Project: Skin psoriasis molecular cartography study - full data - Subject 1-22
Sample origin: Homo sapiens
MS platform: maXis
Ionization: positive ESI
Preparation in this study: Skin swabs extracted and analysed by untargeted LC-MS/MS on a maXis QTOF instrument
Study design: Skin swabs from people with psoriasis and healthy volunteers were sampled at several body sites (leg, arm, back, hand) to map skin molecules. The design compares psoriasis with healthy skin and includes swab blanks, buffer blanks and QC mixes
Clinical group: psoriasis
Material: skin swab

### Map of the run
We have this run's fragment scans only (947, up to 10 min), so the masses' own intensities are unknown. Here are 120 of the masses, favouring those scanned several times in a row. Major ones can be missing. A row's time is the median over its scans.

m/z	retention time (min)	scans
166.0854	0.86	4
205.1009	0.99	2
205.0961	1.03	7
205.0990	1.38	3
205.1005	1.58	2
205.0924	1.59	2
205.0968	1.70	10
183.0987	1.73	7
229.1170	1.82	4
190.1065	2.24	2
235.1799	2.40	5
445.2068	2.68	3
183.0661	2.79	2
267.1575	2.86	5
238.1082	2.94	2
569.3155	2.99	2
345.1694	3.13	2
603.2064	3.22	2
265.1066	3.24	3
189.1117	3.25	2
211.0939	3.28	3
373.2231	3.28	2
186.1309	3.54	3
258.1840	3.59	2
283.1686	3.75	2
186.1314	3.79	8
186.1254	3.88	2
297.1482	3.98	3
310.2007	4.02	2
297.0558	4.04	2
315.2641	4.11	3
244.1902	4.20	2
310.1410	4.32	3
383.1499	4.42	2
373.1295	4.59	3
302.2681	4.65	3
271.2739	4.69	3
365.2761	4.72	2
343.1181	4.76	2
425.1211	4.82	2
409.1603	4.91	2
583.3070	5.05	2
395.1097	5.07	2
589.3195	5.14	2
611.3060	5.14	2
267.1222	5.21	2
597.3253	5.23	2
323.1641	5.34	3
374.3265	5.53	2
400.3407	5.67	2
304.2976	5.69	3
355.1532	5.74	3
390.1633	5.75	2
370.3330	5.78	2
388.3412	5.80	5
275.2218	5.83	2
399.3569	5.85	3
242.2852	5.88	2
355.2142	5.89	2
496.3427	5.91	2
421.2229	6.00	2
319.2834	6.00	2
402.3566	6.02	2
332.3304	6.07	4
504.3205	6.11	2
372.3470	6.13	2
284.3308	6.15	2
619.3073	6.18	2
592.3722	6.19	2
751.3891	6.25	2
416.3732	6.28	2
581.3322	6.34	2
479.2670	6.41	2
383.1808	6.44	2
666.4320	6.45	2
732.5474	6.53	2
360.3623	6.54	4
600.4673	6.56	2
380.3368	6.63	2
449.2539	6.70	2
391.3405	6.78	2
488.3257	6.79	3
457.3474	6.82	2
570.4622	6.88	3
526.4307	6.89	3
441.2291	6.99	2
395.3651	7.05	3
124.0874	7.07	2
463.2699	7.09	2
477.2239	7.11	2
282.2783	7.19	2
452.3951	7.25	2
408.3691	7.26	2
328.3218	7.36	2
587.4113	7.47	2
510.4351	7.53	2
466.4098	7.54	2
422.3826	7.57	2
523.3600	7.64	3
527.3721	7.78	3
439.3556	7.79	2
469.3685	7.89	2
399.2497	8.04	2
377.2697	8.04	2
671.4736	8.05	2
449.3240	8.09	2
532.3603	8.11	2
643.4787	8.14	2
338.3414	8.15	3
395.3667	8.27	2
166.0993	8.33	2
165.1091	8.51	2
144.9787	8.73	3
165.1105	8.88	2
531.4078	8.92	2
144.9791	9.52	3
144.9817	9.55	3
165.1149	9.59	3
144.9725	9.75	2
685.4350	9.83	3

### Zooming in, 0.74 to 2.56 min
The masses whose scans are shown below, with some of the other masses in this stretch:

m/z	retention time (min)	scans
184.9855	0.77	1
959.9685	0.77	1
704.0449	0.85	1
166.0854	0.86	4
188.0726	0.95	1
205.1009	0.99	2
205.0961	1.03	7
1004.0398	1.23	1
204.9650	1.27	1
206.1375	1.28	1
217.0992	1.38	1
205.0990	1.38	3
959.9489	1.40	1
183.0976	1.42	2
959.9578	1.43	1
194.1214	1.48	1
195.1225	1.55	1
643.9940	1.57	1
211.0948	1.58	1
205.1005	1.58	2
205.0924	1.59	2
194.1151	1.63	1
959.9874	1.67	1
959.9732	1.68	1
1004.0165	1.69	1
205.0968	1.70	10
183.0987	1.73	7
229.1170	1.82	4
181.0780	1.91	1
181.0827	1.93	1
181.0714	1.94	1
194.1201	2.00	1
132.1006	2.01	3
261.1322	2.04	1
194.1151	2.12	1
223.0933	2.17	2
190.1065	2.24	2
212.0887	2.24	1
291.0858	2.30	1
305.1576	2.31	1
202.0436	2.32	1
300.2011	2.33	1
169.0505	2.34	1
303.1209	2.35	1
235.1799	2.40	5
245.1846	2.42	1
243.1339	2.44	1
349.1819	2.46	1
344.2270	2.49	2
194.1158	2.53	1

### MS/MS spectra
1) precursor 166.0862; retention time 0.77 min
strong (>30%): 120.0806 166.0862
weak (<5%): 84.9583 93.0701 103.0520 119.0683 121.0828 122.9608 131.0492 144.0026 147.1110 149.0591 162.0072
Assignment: Ion formula C9H12NO2+; adduct and structure open. This scan alone may not settle the call.
Fragment ions: 120.0806: C8H10N+ (CH2O2 lost); 131.0492: C9H7O+ (H2O + NH3 lost); 166.0862: precursor

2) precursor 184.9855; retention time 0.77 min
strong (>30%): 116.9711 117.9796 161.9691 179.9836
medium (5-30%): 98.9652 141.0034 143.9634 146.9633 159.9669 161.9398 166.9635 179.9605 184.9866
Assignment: Likely inorganic or metal-containing ion.

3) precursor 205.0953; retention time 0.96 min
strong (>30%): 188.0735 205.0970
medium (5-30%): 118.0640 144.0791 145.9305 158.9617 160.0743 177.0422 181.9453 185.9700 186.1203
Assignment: Ion formula C11H13N2O2+; adduct and structure open. This scan alone may not settle the call. Some main peaks are unassigned, so the spectrum may be mixed.

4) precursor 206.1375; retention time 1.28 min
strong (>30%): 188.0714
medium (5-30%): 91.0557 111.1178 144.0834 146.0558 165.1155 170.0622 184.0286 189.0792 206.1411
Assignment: Ion formula C9H20NO4+; adduct and structure open. This scan alone may not settle the call. Some main peaks are unassigned, so the spectrum may be mixed.

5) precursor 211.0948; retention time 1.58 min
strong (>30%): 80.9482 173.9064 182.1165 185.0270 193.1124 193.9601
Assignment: Ion formula probably C11H15O4+. This scan alone may not settle the call.

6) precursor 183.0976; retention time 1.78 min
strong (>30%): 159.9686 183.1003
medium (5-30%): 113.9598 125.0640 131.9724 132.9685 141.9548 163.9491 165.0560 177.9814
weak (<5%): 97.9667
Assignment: Ion formula probably C6H11N6O+. This scan alone may not settle the call. Some main peaks are unassigned, so the spectrum may be mixed.

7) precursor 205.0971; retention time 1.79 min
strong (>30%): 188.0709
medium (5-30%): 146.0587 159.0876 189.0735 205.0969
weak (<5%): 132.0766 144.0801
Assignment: [M+H]+ of C11H12N2O2, probably Tryptophan, NC(Cc1c[nH]c2ccccc12)C(=O)O. Class: Indoles and derivatives. This scan alone may not settle the call.
Fragment ions: 146.0587: C9H8NO+ (C2H5NO lost); 188.0709: C11H10NO2+ (NH3 lost); 205.0969: precursor
Candidates for C11H12N2O2 [M+H]+, with the chance of each: Tryptophan, NC(Cc1c[nH]c2ccccc12)C(=O)O, p=72%; none of these, p=28%

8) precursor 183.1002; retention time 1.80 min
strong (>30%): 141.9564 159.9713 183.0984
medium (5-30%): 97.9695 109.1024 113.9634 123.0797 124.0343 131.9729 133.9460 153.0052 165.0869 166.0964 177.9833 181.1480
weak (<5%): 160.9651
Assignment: Likely inorganic or metal-containing ion.

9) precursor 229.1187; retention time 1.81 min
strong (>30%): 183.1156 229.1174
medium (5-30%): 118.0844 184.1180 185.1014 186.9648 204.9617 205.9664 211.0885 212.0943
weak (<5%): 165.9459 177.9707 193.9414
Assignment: Ion formula C10H17N2O4+; adduct and structure open. This scan alone may not settle the call.

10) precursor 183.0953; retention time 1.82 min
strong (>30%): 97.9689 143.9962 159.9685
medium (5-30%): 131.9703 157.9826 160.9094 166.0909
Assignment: Likely inorganic or metal-containing ion. This scan alone may not settle the call.

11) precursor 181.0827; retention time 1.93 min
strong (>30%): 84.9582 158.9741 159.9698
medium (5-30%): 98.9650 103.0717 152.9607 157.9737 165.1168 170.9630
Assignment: Likely inorganic or metal-containing ion. This scan alone may not settle the call.

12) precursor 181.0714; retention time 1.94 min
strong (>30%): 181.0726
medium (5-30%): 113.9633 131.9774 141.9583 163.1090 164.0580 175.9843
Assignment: Ion formula probably C7H9N4O2+. This spectrum alone may not be enough to confirm it.

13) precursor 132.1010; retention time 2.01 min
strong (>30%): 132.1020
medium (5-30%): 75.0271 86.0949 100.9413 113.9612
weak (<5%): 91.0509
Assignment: Ion formula C6H14NO2+; adduct and structure open.

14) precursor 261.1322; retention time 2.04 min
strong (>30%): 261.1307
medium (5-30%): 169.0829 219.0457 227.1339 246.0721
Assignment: Ion formula probably C10H22NaO6+. This ion alone may not settle the call.

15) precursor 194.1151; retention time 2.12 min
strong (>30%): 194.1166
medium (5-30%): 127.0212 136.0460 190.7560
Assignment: Ion formula probably C9H17NNaO2+. This ion alone may not settle the call.

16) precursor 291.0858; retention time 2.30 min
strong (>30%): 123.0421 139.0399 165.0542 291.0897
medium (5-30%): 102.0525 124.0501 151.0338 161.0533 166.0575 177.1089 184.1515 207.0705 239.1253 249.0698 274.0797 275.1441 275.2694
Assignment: Ion formula C15H15O6+; adduct and structure open. This scan alone may not settle the call.
Fragment ions: 139.0399: C7H7O3+ (C8H8O3 lost); 165.0542: C9H9O3+ (C6H6O3 lost)

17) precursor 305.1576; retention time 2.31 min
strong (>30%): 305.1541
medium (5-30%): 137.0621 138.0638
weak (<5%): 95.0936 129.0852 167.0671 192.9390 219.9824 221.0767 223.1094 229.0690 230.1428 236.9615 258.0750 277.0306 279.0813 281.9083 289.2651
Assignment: Ion formula C12H26NaO7+; adduct and structure open. This ion alone may not settle the call.

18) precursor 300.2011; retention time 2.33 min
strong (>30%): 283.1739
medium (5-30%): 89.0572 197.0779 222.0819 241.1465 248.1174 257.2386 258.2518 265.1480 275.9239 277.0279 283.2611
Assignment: [M+NH4]+ of C12H26O7, probably Hexaethylene glycol, OCCOCCOCCOCCOCCOCCO. Class: Organooxygen compounds. This scan alone may not settle the call.
Fragment ions: 283.1739: C12H27O7+ (NH3 lost)
Candidates for C12H26O7 [M+NH4]+, with the chance of each: Hexaethylene glycol, OCCOCCOCCOCCOCCOCCO, p=89%; none of these, p=11%

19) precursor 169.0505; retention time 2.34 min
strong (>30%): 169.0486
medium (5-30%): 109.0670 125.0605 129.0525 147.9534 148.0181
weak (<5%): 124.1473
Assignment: Ion formula probably C8H9O4+. This scan alone may not settle the call.

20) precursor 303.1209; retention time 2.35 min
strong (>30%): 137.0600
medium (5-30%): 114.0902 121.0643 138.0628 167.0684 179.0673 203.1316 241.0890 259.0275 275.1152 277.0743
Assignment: Ion formula probably C17H19O5+. This scan alone may not settle the call.
Fragment ions: 121.0643: C8H9O+ (C9H10O4 lost); 137.0600: C8H9O2+ (C9H10O3 lost)

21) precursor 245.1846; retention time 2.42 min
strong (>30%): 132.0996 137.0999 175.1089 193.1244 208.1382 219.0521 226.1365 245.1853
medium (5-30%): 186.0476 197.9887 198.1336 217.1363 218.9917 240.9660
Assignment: Ion formula C12H25N2O3+; adduct and structure open. This scan alone may not settle the call. Some main peaks are unassigned, so the spectrum may be mixed.

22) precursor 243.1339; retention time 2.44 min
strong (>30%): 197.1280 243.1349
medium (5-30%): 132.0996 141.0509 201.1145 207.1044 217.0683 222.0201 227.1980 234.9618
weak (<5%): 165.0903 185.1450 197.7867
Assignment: Likely formula C11H18N2O4 ([M+H]+, ion C11H19N2O4+). Class: Carboxylic acids and derivatives.
Fragment ions: 165.0903: C10H13O2+ (CH6N2O2 lost); 197.1280: C10H17N2O2+ (CH2O2 lost); 243.1349: precursor
Candidates for C11H18N2O4 [M+H]+, with the chance of each: Pyroglutamylleucine, CC(C)CC(NC(=O)C1CCC(=O)N1)C(=O)O, p=44%; PyroglutamylIsoleucine, CCC(C)C(NC(=O)C1CCC(=O)N1)C(=O)O, p=23%; none of these, p=33%

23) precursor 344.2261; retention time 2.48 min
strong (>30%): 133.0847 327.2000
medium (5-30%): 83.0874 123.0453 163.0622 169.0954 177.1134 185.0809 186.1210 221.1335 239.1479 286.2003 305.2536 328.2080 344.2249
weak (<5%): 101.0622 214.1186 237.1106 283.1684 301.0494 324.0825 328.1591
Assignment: [M+NH4]+ of C14H30O8, probably heptaethylene glycol, OCCOCCOCCOCCOCCOCCOCCO. Class: Organooxygen compounds. This scan alone may not settle the call.
Fragment ions: 133.0847: C6H13O3+ from *CCOCCOCCO; 185.0809: C9H13O4+; 239.1479: C10H23O6+ from *OCCOCCOCCOCCOCCO; 327.2000: C14H31O8+ (NH3 lost); 344.2249: precursor
Candidates for C14H30O8 [M+NH4]+, with the chance of each: heptaethylene glycol, OCCOCCOCCOCCOCCOCCOCCO, p=88%; none of these, p=12%

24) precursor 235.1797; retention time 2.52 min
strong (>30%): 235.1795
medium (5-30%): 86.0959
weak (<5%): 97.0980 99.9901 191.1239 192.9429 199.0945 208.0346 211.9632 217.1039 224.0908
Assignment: Likely formula C14H22N2O ([M+H]+, ion C14H23N2O+). Class: Benzene and substituted derivatives.
Fragment ions: 86.0959: C5H12N+ (C9H11NO lost); 235.1795: precursor

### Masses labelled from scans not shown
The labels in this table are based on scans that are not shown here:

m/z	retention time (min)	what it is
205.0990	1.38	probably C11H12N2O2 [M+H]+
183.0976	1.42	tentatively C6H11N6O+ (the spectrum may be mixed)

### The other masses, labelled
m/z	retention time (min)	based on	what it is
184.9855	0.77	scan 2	probably an inorganic or metal-containing ion
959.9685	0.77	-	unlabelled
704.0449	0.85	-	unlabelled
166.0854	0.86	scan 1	probably C9H12NO2+
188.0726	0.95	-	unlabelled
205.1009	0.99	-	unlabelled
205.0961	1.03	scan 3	probably C11H13N2O2+ (the spectrum may be mixed)
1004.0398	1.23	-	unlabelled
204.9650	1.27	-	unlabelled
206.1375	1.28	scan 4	probably C9H20NO4+ (the spectrum may be mixed)
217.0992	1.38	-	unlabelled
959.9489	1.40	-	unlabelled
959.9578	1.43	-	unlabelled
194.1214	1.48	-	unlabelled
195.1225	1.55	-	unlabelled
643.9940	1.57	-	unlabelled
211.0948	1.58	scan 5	tentatively C11H15O4+
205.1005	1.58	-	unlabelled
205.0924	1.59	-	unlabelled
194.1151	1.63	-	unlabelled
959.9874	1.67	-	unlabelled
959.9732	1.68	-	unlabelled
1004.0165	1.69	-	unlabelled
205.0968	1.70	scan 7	likely Tryptophan, C11H12N2O2 [M+H]+
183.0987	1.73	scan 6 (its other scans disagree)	tentatively C6H11N6O+ (the spectrum may be mixed)
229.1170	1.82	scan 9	probably C10H17N2O4+
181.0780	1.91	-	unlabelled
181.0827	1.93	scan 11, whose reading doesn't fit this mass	unlabelled
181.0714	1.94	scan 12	tentatively C7H9N4O2+
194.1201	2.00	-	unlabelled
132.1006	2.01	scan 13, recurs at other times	probably C6H14NO2+ (perhaps background, or a peak's tail)
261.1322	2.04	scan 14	tentatively C10H22NaO6+
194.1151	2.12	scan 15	tentatively C9H17NNaO2+
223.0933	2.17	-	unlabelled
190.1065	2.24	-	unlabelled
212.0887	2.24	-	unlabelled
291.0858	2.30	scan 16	probably C15H15O6+
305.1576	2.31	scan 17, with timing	probably [M+Na]+ of the molecule that gives 300.2011 (likely Hexaethylene glycol), usually a lab contaminant
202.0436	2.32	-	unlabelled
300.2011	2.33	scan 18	likely Hexaethylene glycol, C12H26O7 [M+NH4]+, usually a lab contaminant
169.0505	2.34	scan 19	tentatively C8H9O4+
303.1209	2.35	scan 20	tentatively C17H19O5+
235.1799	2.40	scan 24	probably C14H22N2O [M+H]+
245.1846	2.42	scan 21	probably C12H25N2O3+ (the spectrum may be mixed)
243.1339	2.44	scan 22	probably C11H18N2O4 [M+H]+
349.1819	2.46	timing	probably [M+Na]+ of the molecule that gives 344.2270 (likely heptaethylene glycol), usually a lab contaminant
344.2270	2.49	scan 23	likely heptaethylene glycol, C14H30O8 [M+NH4]+, usually a lab contaminant
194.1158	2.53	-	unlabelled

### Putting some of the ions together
- At 2.33 min, 2 masses probably come from one molecule, likely Hexaethylene glycol (C12H26O7), usually a lab contaminant: 300.2011 [M+NH4]+ and 305.1576 [M+Na]+.
- At 2.49 min, 2 masses probably come from one molecule, likely heptaethylene glycol (C14H30O8), usually a lab contaminant: 344.2270 [M+NH4]+ and 349.1819 [M+Na]+.